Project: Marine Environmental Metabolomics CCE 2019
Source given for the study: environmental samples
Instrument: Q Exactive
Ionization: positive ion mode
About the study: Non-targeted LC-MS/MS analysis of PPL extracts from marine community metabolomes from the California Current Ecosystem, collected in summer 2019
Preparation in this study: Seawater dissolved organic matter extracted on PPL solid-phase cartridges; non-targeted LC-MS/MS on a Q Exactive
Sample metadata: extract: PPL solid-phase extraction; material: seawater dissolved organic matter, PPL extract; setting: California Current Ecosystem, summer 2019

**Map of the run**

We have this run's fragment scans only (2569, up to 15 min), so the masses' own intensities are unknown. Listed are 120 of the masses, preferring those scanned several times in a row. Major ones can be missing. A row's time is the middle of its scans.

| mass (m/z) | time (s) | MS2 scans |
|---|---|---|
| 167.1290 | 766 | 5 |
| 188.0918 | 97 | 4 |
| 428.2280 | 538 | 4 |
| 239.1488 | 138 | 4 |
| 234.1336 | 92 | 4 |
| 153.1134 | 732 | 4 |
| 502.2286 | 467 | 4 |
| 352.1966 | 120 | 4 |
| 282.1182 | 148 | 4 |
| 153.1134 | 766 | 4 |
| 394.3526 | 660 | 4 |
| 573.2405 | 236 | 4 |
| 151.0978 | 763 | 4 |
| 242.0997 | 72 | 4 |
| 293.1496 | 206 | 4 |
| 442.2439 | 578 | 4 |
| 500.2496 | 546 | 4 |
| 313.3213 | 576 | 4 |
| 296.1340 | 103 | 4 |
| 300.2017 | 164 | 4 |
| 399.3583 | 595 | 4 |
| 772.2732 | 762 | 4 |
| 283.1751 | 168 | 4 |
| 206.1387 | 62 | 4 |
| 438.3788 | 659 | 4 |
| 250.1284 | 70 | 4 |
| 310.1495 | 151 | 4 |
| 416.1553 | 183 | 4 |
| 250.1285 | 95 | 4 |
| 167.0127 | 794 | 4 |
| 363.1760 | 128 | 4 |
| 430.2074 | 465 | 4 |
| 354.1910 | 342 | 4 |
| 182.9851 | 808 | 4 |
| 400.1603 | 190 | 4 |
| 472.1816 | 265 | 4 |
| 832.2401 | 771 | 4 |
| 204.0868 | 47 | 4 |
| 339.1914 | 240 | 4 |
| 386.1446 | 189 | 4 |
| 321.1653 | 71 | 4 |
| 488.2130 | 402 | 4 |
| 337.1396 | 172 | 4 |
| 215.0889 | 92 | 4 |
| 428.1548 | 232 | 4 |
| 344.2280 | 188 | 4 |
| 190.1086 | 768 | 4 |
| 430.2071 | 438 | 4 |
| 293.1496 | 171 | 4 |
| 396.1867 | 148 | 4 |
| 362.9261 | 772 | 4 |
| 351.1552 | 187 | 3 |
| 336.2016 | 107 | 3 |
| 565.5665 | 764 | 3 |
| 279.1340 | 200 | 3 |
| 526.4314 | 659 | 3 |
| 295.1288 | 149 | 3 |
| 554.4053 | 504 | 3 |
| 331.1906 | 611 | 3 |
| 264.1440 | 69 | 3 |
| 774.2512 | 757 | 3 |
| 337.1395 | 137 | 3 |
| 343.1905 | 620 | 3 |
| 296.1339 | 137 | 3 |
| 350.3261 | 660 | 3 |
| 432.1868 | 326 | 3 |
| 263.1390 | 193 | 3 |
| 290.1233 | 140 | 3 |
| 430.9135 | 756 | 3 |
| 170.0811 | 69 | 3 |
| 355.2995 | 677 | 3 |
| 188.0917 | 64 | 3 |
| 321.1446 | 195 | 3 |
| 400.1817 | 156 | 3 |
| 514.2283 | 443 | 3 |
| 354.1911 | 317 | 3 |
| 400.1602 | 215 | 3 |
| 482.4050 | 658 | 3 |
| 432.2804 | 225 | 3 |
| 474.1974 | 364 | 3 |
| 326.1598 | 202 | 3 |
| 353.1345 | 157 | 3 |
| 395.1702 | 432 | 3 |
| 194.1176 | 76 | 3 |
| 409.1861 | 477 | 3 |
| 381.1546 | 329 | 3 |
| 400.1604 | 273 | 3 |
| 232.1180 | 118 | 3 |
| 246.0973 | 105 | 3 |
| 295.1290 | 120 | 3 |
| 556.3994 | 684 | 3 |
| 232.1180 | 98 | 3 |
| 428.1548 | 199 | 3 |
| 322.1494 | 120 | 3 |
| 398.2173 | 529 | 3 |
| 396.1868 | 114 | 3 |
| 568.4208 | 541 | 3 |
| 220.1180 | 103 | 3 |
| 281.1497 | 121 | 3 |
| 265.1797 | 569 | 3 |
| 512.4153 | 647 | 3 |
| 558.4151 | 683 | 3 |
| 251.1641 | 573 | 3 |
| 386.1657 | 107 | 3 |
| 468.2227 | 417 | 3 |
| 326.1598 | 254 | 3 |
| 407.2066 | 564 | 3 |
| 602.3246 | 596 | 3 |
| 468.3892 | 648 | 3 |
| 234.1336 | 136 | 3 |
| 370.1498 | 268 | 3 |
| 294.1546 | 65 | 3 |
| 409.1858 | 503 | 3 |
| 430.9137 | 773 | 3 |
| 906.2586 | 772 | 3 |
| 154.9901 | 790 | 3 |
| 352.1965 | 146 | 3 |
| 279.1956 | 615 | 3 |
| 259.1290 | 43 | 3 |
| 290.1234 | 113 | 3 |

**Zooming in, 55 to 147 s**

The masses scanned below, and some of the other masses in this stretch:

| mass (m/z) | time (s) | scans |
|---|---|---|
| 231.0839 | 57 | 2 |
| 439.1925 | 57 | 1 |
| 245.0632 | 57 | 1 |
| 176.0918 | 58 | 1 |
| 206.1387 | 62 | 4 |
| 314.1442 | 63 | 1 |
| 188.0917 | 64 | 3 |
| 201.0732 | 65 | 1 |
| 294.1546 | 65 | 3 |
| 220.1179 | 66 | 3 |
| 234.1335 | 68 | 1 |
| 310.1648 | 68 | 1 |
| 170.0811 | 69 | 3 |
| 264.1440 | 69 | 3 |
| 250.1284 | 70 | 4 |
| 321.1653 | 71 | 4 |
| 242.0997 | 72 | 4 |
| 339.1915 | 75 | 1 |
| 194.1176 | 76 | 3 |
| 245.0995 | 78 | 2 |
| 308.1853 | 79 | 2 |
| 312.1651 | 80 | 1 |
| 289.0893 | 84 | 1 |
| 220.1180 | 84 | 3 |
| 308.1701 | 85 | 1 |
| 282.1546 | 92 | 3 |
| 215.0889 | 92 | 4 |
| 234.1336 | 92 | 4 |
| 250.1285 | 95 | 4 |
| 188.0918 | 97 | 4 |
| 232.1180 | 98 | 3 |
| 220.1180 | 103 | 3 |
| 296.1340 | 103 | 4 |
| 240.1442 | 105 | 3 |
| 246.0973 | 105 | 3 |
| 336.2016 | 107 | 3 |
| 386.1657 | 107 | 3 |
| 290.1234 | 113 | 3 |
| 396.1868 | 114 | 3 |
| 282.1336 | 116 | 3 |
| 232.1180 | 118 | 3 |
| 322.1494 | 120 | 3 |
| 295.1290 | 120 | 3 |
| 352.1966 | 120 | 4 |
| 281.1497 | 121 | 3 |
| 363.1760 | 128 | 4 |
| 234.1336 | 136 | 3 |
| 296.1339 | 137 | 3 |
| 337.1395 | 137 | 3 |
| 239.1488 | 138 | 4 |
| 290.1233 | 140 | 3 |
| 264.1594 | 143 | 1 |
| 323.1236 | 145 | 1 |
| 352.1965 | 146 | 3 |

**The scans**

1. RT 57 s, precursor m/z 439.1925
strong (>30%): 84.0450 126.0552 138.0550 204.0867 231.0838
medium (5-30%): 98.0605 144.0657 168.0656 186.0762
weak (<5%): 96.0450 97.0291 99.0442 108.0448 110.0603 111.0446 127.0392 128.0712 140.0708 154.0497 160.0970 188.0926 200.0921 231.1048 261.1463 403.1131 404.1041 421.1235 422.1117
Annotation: [M+H]+ of C17H30N2O11; a weak lead is alpha-GalNpAc-(1->3)-GalpNAc-OMe, COC1OC(CO)C(O)C(OC2OC(CO)C(O)C(O)C2NC(C)=O)C1NC(C)=O or something close to it. Class: Organooxygen compounds.
Ranked candidates for C17H30N2O11 [M+H]+: alpha-GalNpAc-(1->3)-GalpNAc-OMe, COC1OC(CO)C(O)C(OC2OC(CO)C(O)C(O)C2NC(C)=O)C1NC(C)=O (6%); COC1OC(CO)C(OC2OC(CO)C(O)C(O)C2NC(C)=O)C(O)C1NC(C)=O (6%); other (88%)
Assigned peaks: 84.0450: C4H6NO+; 96.0450: C5H6NO+; 97.0291: C5H5O2+; 98.0605: C5H8NO+; 126.0552: C6H8NO2+; 138.0550: C7H8NO2+; 140.0708: C7H10NO2+; 144.0657: C6H10NO3+; 160.0970: C7H14NO3+; 168.0656: C8H10NO3+; 186.0762: C8H12NO4+; 204.0867: C8H14NO5+; 231.0838: C5H15N2O8+

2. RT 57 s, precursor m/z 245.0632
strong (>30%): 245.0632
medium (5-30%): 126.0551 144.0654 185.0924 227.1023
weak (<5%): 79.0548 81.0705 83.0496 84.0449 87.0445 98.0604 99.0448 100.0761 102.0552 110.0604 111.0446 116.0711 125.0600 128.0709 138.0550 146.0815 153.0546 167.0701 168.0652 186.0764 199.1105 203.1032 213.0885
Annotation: Ion formula probably C8H14NaO7+. Another ion of the same compound would help confirm this.

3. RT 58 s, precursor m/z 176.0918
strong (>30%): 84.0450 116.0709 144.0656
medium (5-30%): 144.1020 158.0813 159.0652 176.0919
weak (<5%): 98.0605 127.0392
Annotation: Tentatively dimethyl 2-aminopentanedioate, COC(=O)CCC(N)C(=O)OC (C7H13NO4, [M+H]+). Class: Carboxylic acids and derivatives.
Ranked candidates for C7H13NO4 [M+H]+: dimethyl 2-aminopentanedioate, COC(=O)CCC(N)C(=O)OC (70%); other (30%)
Assigned peaks: 84.0450: C4H6NO+ (loss of C3H8O3); 98.0605: C5H8NO+ (loss of C2H6O3); 116.0709: C5H10NO2+ (loss of C2H4O2); 144.0656: C6H10NO3+ (loss of CH4O); 158.0813: C7H12NO3+ (loss of H2O); 159.0652: C7H11O4+ (loss of NH3); 176.0919: precursor

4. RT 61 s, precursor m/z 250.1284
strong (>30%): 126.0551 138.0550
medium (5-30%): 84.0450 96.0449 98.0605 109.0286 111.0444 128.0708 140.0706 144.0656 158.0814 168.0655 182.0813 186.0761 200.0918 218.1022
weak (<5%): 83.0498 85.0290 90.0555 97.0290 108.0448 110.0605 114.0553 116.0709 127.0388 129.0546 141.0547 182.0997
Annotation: [M+H]+ of C10H19NO6; a weak lead is COC1OC(CO)C(OC)C(O)C1NC(C)=O or something close to it. Class: Organooxygen compounds.
Assigned peaks: 83.0498: C5H7O+; 84.0450: C4H6NO+; 85.0290: C4H5O2+; 90.0555: C3H8NO2+; 96.0449: C5H6NO+; 98.0605: C5H8NO+; 109.0286: C6H5O2+; 111.0444: C6H7O2+; 126.0551: C6H8NO2+; 128.0708: C6H10NO2+; 138.0550: C7H8NO2+; 140.0706: C7H10NO2+; 141.0547: C7H9O3+; 144.0656: C6H10NO3+; 158.0814: C7H12NO3+ (loss of C3H8O3); 168.0655: C8H10NO3+; 182.0813: C9H12NO3+; 186.0761: C8H12NO4+; 200.0918: C9H14NO4+; 218.1022: C9H16NO5+ (loss of CH4O)

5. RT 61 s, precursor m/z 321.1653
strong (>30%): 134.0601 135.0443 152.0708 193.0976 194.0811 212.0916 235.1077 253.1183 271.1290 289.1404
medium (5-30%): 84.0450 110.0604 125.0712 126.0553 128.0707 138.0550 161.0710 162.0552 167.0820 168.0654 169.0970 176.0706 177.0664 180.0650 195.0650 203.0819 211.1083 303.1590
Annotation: Likely formula C13H24N2O7 ([M+H]+, ion C13H25N2O7+).
Assigned peaks: 84.0450: C4H6NO+; 110.0604: C6H8NO+; 125.0712: C6H9N2O+; 126.0553: C6H8NO2+; 128.0707: C6H10NO2+; 134.0601: C8H8NO+; 135.0443: C8H7O2+; 138.0550: C7H8NO2+; 152.0708: C8H10NO2+; 161.0710: C9H9N2O+; 162.0552: C9H8NO2+; 167.0820: C8H11N2O2+; 168.0654: C8H10NO3+; 169.0970: C8H13N2O2+; 176.0706: C10H10NO2+; 193.0976: C10H13N2O2+; 194.0811: C10H12NO3+; 195.0650: C10H11O4+; 203.0819: C11H11N2O2+; 211.1083: C10H15N2O3+; 212.0916: C10H14NO4+; 235.1077: C12H15N2O3+; 253.1183: C12H17N2O4+; 271.1290: C12H19N2O5+; 289.1404: C12H21N2O6+ (loss of CH4O)

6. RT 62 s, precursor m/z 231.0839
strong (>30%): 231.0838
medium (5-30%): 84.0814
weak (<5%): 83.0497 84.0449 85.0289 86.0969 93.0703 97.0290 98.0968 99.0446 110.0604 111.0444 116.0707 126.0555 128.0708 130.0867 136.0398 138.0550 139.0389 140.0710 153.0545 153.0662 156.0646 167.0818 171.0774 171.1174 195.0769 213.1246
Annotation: By mass alone: 171.1174 C13H15+, 153.0662 C7H9N2O2+, 140.0710 C7H10NO2+, 128.0708 C6H10NO2+, 126.0555 C6H8NO2+, 110.0604 C6H8NO+, 93.0703 C7H9+, 84.0814 C5H10N+, 84.0449 C4H6NO+. Candidate ion formulas, none certain: C6H11N6O4+, score 0.12.

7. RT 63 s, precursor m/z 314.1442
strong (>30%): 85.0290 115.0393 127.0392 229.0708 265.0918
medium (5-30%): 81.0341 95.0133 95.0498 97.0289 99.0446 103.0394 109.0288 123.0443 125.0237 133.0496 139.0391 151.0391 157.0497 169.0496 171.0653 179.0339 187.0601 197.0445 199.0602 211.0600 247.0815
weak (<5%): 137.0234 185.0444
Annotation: [M+NH4]+ of C11H20O9; a weak lead is COC(=O)C1(OC)CC(O)C(O)C(C(O)C(O)CO)O1 or something close to it. Class: Organooxygen compounds.
Ranked candidates for C11H20O9 [M+NH4]+: COC(=O)C1(OC)CC(O)C(O)C(C(O)C(O)CO)O1 (20%); other (80%)
Assigned peaks: 81.0341: C5H5O+; 85.0290: C4H5O2+; 95.0133: C5H3O2+; 95.0498: C6H7O+; 97.0289: C5H5O2+; 99.0446: C5H7O2+; 103.0394: C4H7O3+; 109.0288: C6H5O2+; 115.0393: C5H7O3+; 123.0443: C7H7O2+; 125.0237: C6H5O3+; 127.0392: C6H7O3+; 133.0496: C5H9O4+; 137.0234: C7H5O3+; 139.0391: C7H7O3+; 151.0391: C8H7O3+; 157.0497: C7H9O4+; 169.0496: C8H9O4+; 171.0653: C8H11O4+; 185.0444: C8H9O5+; 187.0601: C8H11O5+; 197.0445: C9H9O5+; 199.0602: C9H11O5+; 211.0600: C10H11O5+; 229.0708: C10H13O6+; 247.0815: C10H15O7+; 265.0918: C10H17O8+

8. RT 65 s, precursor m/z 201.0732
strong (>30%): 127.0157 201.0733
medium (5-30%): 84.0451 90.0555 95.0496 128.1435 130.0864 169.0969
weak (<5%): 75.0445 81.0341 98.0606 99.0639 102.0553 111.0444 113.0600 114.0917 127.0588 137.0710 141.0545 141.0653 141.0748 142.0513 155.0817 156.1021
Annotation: Ion formula probably C7H14NaO5+.

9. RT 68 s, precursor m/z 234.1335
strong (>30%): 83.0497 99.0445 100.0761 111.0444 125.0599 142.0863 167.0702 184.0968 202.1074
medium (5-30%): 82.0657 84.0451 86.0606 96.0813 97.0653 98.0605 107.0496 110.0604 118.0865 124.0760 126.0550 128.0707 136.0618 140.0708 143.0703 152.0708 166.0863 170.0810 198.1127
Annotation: [M+H]+ of C10H19NO5; a weak lead is N-(4-hydroxy-2,5-dimethoxy-6-methyloxan-3-yl)acetamide, COC1OC(C)C(OC)C(O)C1NC(C)=O or something close to it.
Assigned peaks: 82.0657: C5H8N+; 83.0497: C5H7O+; 84.0451: C4H6NO+; 86.0606: C4H8NO+; 96.0813: C6H10N+; 97.0653: C6H9O+; 98.0605: C5H8NO+; 99.0445: C5H7O2+; 100.0761: C5H10NO+; 107.0496: C7H7O+; 110.0604: C6H8NO+; 111.0444: C6H7O2+; 118.0865: C5H12NO2+; 124.0760: C7H10NO+; 125.0599: C7H9O2+; 126.0550: C6H8NO2+; 128.0707: C6H10NO2+; 136.0618: C4H10NO4+ (loss of C6H10O); 140.0708: C7H10NO2+; 142.0863: C7H12NO2+ (loss of C3H8O3); 143.0703: C7H11O3+ (loss of C3H9NO2); 152.0708: C8H10NO2+; 166.0863: C9H12NO2+; 167.0702: C9H11O3+; 170.0810: C8H12NO3+; 184.0968: C9H14NO3+; 198.1127: C10H16NO3+ (loss of 2 H2O); 202.1074: C9H16NO4+ (loss of CH4O)

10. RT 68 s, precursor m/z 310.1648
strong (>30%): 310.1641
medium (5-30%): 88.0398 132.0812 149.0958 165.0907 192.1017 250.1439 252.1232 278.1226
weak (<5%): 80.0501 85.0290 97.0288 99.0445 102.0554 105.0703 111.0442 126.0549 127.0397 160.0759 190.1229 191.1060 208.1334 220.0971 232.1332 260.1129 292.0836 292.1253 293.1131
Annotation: Ion formula probably C16H24NO5+.
Assigned peaks: 80.0501: C5H6N+; 85.0290: C4H5O2+; 88.0398: C3H6NO2+; 97.0288: C5H5O2+; 99.0445: C5H7O2+; 102.0554: C4H8NO2+; 105.0703: C8H9+; 111.0442: C6H7O2+; 126.0549: C6H8NO2+; 127.0397: C6H7O3+; 132.0812: C9H10N+; 149.0958: C10H13O+; 160.0759: C10H10NO+; 165.0907: C10H13O2+; 190.1229: C12H16NO+; 192.1017: C11H14NO2+; 208.1334: C12H18NO2+; 220.0971: C12H14NO3+ (loss of C4H10O2); 232.1332: C14H18NO2+ (loss of C2H6O3); 250.1439: C14H20NO3+ (loss of C2H4O2); 252.1232: C13H18NO4+ (loss of C3H6O); 310.1641: precursor

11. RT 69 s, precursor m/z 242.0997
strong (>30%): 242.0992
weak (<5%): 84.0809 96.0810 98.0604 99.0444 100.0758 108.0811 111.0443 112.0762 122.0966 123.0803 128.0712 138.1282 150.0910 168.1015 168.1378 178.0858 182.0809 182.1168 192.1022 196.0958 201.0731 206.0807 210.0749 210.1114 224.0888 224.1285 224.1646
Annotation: Ion formula probably C9H17NNaO5+. This scan alone may not settle the call.
Assigned peaks: 84.0809: C5H10N+; 96.0810: C6H10N+; 98.0604: C5H8NO+; 99.0444: C5H7O2+; 100.0758: C5H10NO+; 108.0811: C7H10N+; 111.0443: C6H7O2+; 112.0762: C6H10NO+; 122.0966: C8H12N+; 123.0803: C8H11O+; 128.0712: C6H10NO2+; 150.0910: C9H12NO+; 168.1015: C9H14NO2+; 182.0809: C9H12NO3+; 196.0958: C8H15NNaO3+ (loss of CH2O2); 201.0731: C7H14NaO5+ (loss of C2H3N); 210.0749: C8H13NNaO4+ (loss of CH4O); 242.0992: precursor

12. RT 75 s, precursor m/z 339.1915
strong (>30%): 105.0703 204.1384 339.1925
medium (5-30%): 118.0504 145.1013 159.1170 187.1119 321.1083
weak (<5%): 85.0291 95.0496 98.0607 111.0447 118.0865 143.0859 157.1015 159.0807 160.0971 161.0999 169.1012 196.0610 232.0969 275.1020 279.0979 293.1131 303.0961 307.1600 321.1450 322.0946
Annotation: By mass alone: 169.1012 C13H13+, 160.0971 C7H14NO3+, 159.1170 C12H15+, 157.1015 C12H13+, 145.1013 C11H13+, 143.0859 C11H11+, 118.0504 C4H8NO3+, 105.0703 C8H9+, 98.0607 C5H8NO+, 95.0496 C6H7O+, 85.0291 C4H5O2+. Candidate ion formulas, none certain: C17H27N2O5+, score 0.49.

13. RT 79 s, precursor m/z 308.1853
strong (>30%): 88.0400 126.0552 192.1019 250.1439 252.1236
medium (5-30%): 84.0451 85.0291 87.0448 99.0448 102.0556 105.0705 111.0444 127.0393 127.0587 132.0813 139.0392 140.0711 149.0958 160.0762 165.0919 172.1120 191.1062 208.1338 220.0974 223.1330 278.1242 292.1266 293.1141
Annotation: Likely formula C17H25NO4 ([M+H]+, ion C17H26NO4+).
Assigned peaks: 84.0451: C4H6NO+; 85.0291: C4H5O2+; 87.0448: C4H7O2+; 88.0400: C3H6NO2+; 99.0448: C5H7O2+; 102.0556: C4H8NO2+; 105.0705: C8H9+; 111.0444: C6H7O2+; 126.0552: C6H8NO2+; 127.0393: C6H7O3+; 132.0813: C9H10N+; 139.0392: C7H7O3+; 140.0711: C7H10NO2+; 149.0958: C10H13O+; 160.0762: C10H10NO+; 165.0919: C10H13O2+; 172.1120: C12H14N+; 192.1019: C11H14NO2+; 208.1338: C12H18NO2+; 220.0974: C12H14NO3+ (loss of C5H12O); 223.1330: C13H19O3+ (loss of C4H7NO); 250.1439: C14H20NO3+ (loss of C3H6O); 252.1236: C13H18NO4+ (loss of C4H8)

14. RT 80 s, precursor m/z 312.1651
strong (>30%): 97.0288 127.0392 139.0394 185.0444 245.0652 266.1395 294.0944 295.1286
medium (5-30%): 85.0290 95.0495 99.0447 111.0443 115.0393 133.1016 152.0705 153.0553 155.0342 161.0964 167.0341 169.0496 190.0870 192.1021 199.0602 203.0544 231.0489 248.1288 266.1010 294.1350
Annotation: Ion formula probably C12H26NO8+. Another ion of the same compound would help confirm this.
Assigned peaks: 85.0290: C4H5O2+; 95.0495: C6H7O+; 97.0288: C5H5O2+; 99.0447: C5H7O2+; 111.0443: C6H7O2+; 115.0393: C5H7O3+; 127.0392: C6H7O3+; 133.1016: C10H13+; 139.0394: C7H7O3+; 152.0705: C8H10NO2+; 153.0553: C8H9O3+; 155.0342: C7H7O4+; 161.0964: C11H13O+; 167.0341: C8H7O4+; 169.0496: C8H9O4+; 192.1021: C11H14NO2+; 199.0602: C9H11O5+

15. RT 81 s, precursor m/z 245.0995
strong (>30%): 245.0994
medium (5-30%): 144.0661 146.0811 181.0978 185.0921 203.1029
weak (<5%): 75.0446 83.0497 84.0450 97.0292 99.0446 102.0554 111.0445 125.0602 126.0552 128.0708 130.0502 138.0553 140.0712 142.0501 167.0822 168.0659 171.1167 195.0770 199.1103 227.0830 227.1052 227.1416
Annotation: Ion formula probably C9H18NaO6+. This scan alone may not settle the call.

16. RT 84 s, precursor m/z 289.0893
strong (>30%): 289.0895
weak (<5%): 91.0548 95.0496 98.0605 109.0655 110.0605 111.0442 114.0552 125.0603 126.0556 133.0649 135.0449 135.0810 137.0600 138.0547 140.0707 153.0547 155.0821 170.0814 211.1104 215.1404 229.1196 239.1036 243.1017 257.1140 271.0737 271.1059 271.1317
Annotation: The ion is C10H18NaO8+. Another ion of the same compound would help confirm this.

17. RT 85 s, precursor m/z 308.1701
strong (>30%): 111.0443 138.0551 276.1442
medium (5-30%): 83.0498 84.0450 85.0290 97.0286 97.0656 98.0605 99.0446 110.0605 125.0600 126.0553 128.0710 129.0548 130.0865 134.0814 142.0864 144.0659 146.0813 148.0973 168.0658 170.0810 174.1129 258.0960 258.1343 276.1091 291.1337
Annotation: Likely formula C13H25NO7 ([M+H]+, ion C13H26NO7+). This scan alone may not settle the call.
Assigned peaks: 83.0498: C5H7O+; 84.0450: C4H6NO+; 85.0290: C4H5O2+; 97.0286: C5H5O2+; 97.0656: C6H9O+; 98.0605: C5H8NO+; 99.0446: C5H7O2+; 110.0605: C6H8NO+; 111.0443: C6H7O2+; 125.0600: C7H9O2+; 126.0553: C6H8NO2+; 128.0710: C6H10NO2+; 129.0548: C6H9O3+; 130.0865: C6H12NO2+; 134.0814: C5H12NO3+; 138.0551: C7H8NO2+; 142.0864: C7H12NO2+; 144.0659: C6H10NO3+; 146.0813: C6H12NO3+; 148.0973: C6H14NO3+; 168.0658: C8H10NO3+; 174.1129: C8H16NO3+; 258.1343: C12H20NO5+; 276.1442: C12H22NO6+ (loss of CH4O)

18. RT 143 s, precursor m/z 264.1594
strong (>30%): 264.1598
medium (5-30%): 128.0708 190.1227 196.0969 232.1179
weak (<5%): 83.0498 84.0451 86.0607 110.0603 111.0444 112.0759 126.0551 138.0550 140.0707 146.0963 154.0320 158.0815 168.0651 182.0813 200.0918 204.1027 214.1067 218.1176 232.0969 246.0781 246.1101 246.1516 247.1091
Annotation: Likely formula C15H21NO3 ([M+H]+, ion C15H22NO3+).
Assigned peaks: 83.0498: C5H7O+; 84.0451: C4H6NO+; 86.0607: C4H8NO+; 110.0603: C6H8NO+; 111.0444: C6H7O2+; 112.0759: C6H10NO+; 126.0551: C6H8NO2+; 128.0708: C6H10NO2+; 138.0550: C7H8NO2+; 140.0707: C7H10NO2+; 146.0963: C10H12N+; 158.0815: C7H12NO3+; 168.0651: C8H10NO3+ (loss of C7H12); 182.0813: C9H12NO3+ (loss of C6H10); 190.1227: C12H16NO+ (loss of C3H6O2); 196.0969: C10H14NO3+ (loss of C5H8); 204.1027: C12H14NO2+ (loss of C3H8O); 218.1176: C13H16NO2+ (loss of C2H6O); 264.1598: precursor

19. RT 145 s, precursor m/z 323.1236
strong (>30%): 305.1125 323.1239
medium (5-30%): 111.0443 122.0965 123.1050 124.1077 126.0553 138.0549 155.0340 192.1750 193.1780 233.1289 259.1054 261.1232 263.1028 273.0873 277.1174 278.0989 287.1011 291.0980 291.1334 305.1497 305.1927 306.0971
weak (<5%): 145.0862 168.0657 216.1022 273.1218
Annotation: Likely formula C15H18N2O6 ([M+H]+, ion C15H19N2O6+). This scan alone may not settle the call.
Assigned peaks: 111.0443: C6H7O2+; 122.0965: C8H12N+; 126.0553: C6H8NO2+; 138.0549: C7H8NO2+; 145.0862: C7H13O3+; 155.0340: C7H7O4+; 168.0657: C8H10NO3+; 216.1022: C13H14NO2+; 233.1289: C13H17N2O2+ (loss of C2H2O4); 259.1054: C11H17NO6+•; 261.1232: C14H17N2O3+ (loss of CH2O3); 263.1028: C13H15N2O4+ (loss of C2H4O2); 273.0873: C14H13N2O4+; 291.0980: C14H15N2O5+ (loss of CH4O); 306.0971: C15H16NO6+ (loss of NH3); 323.1239: precursor

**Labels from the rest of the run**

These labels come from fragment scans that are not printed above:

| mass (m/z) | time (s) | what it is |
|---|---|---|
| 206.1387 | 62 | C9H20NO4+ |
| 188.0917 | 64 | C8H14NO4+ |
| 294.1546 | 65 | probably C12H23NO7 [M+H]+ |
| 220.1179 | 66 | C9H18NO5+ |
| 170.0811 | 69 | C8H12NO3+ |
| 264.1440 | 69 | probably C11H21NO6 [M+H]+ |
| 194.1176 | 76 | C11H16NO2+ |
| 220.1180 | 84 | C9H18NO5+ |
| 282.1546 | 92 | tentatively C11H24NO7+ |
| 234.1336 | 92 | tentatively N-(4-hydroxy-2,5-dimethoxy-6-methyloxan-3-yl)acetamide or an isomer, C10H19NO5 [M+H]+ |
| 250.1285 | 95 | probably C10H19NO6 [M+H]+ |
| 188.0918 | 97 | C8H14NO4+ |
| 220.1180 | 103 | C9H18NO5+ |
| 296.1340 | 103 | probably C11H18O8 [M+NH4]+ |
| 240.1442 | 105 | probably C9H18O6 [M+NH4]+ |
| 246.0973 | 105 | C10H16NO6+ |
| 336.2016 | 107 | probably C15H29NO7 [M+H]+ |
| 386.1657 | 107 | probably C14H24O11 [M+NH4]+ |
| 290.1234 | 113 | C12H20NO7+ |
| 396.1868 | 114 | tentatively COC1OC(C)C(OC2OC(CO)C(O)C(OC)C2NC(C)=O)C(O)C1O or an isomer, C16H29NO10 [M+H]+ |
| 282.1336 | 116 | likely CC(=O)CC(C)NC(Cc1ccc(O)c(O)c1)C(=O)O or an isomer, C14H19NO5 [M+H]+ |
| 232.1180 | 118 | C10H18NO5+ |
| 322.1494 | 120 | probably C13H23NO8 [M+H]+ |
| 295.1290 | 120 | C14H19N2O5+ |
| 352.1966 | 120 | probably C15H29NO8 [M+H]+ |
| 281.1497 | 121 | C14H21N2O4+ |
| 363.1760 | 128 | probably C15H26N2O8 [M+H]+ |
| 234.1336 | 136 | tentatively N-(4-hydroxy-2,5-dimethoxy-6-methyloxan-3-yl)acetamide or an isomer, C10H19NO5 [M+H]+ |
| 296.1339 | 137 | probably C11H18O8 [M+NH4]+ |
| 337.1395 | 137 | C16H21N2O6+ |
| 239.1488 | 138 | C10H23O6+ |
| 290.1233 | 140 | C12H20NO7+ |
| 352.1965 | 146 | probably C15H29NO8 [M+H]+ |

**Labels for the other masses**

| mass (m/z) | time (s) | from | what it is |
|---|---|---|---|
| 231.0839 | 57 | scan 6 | unassigned |
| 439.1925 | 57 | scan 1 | tentatively alpha-GalNpAc-(1->3)-GalpNAc-OMe or an isomer, C17H30N2O11 [M+H]+ |
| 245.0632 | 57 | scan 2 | tentatively C8H14NaO7+ |
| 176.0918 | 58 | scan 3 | tentatively dimethyl 2-aminopentanedioate, C7H13NO4 [M+H]+ |
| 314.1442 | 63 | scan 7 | tentatively COC(=O)C1(OC)CC(O)C(O)C(C(O)C(O)CO)O1 or an isomer, C11H20O9 [M+NH4]+ |
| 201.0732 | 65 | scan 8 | tentatively C7H14NaO5+ |
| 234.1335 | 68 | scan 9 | tentatively N-(4-hydroxy-2,5-dimethoxy-6-methyloxan-3-yl)acetamide or an isomer, C10H19NO5 [M+H]+ |
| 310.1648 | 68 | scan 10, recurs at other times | tentatively C16H24NO5+ (perhaps background, or a peak's tail) |
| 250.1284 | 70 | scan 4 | tentatively COC1OC(CO)C(OC)C(O)C1NC(C)=O or an isomer, C10H19NO6 [M+H]+ |
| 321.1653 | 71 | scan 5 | probably C13H24N2O7 [M+H]+ |
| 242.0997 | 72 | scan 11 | tentatively C9H17NNaO5+ |
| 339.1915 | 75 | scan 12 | unassigned |
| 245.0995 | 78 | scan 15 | tentatively C9H18NaO6+ |
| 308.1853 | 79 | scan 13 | probably C17H25NO4 [M+H]+ |
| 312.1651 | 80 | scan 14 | tentatively C12H26NO8+ |
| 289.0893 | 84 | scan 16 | probably C10H18NaO8+ |
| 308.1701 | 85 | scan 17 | probably C13H25NO7 [M+H]+ |
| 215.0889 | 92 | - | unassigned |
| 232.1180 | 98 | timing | probably [M+H-H2O]+ of the molecule that gives 250.1285 (C10H19NO6) |
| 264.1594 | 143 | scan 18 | probably C15H21NO3 [M+H]+ |
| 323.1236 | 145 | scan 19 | probably C15H18N2O6 [M+H]+ |

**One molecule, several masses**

- At 95 s, 2 masses probably come from one molecule, C10H19NO6: 250.1285 [M+H]+ and 232.1180 [M+H-H2O]+.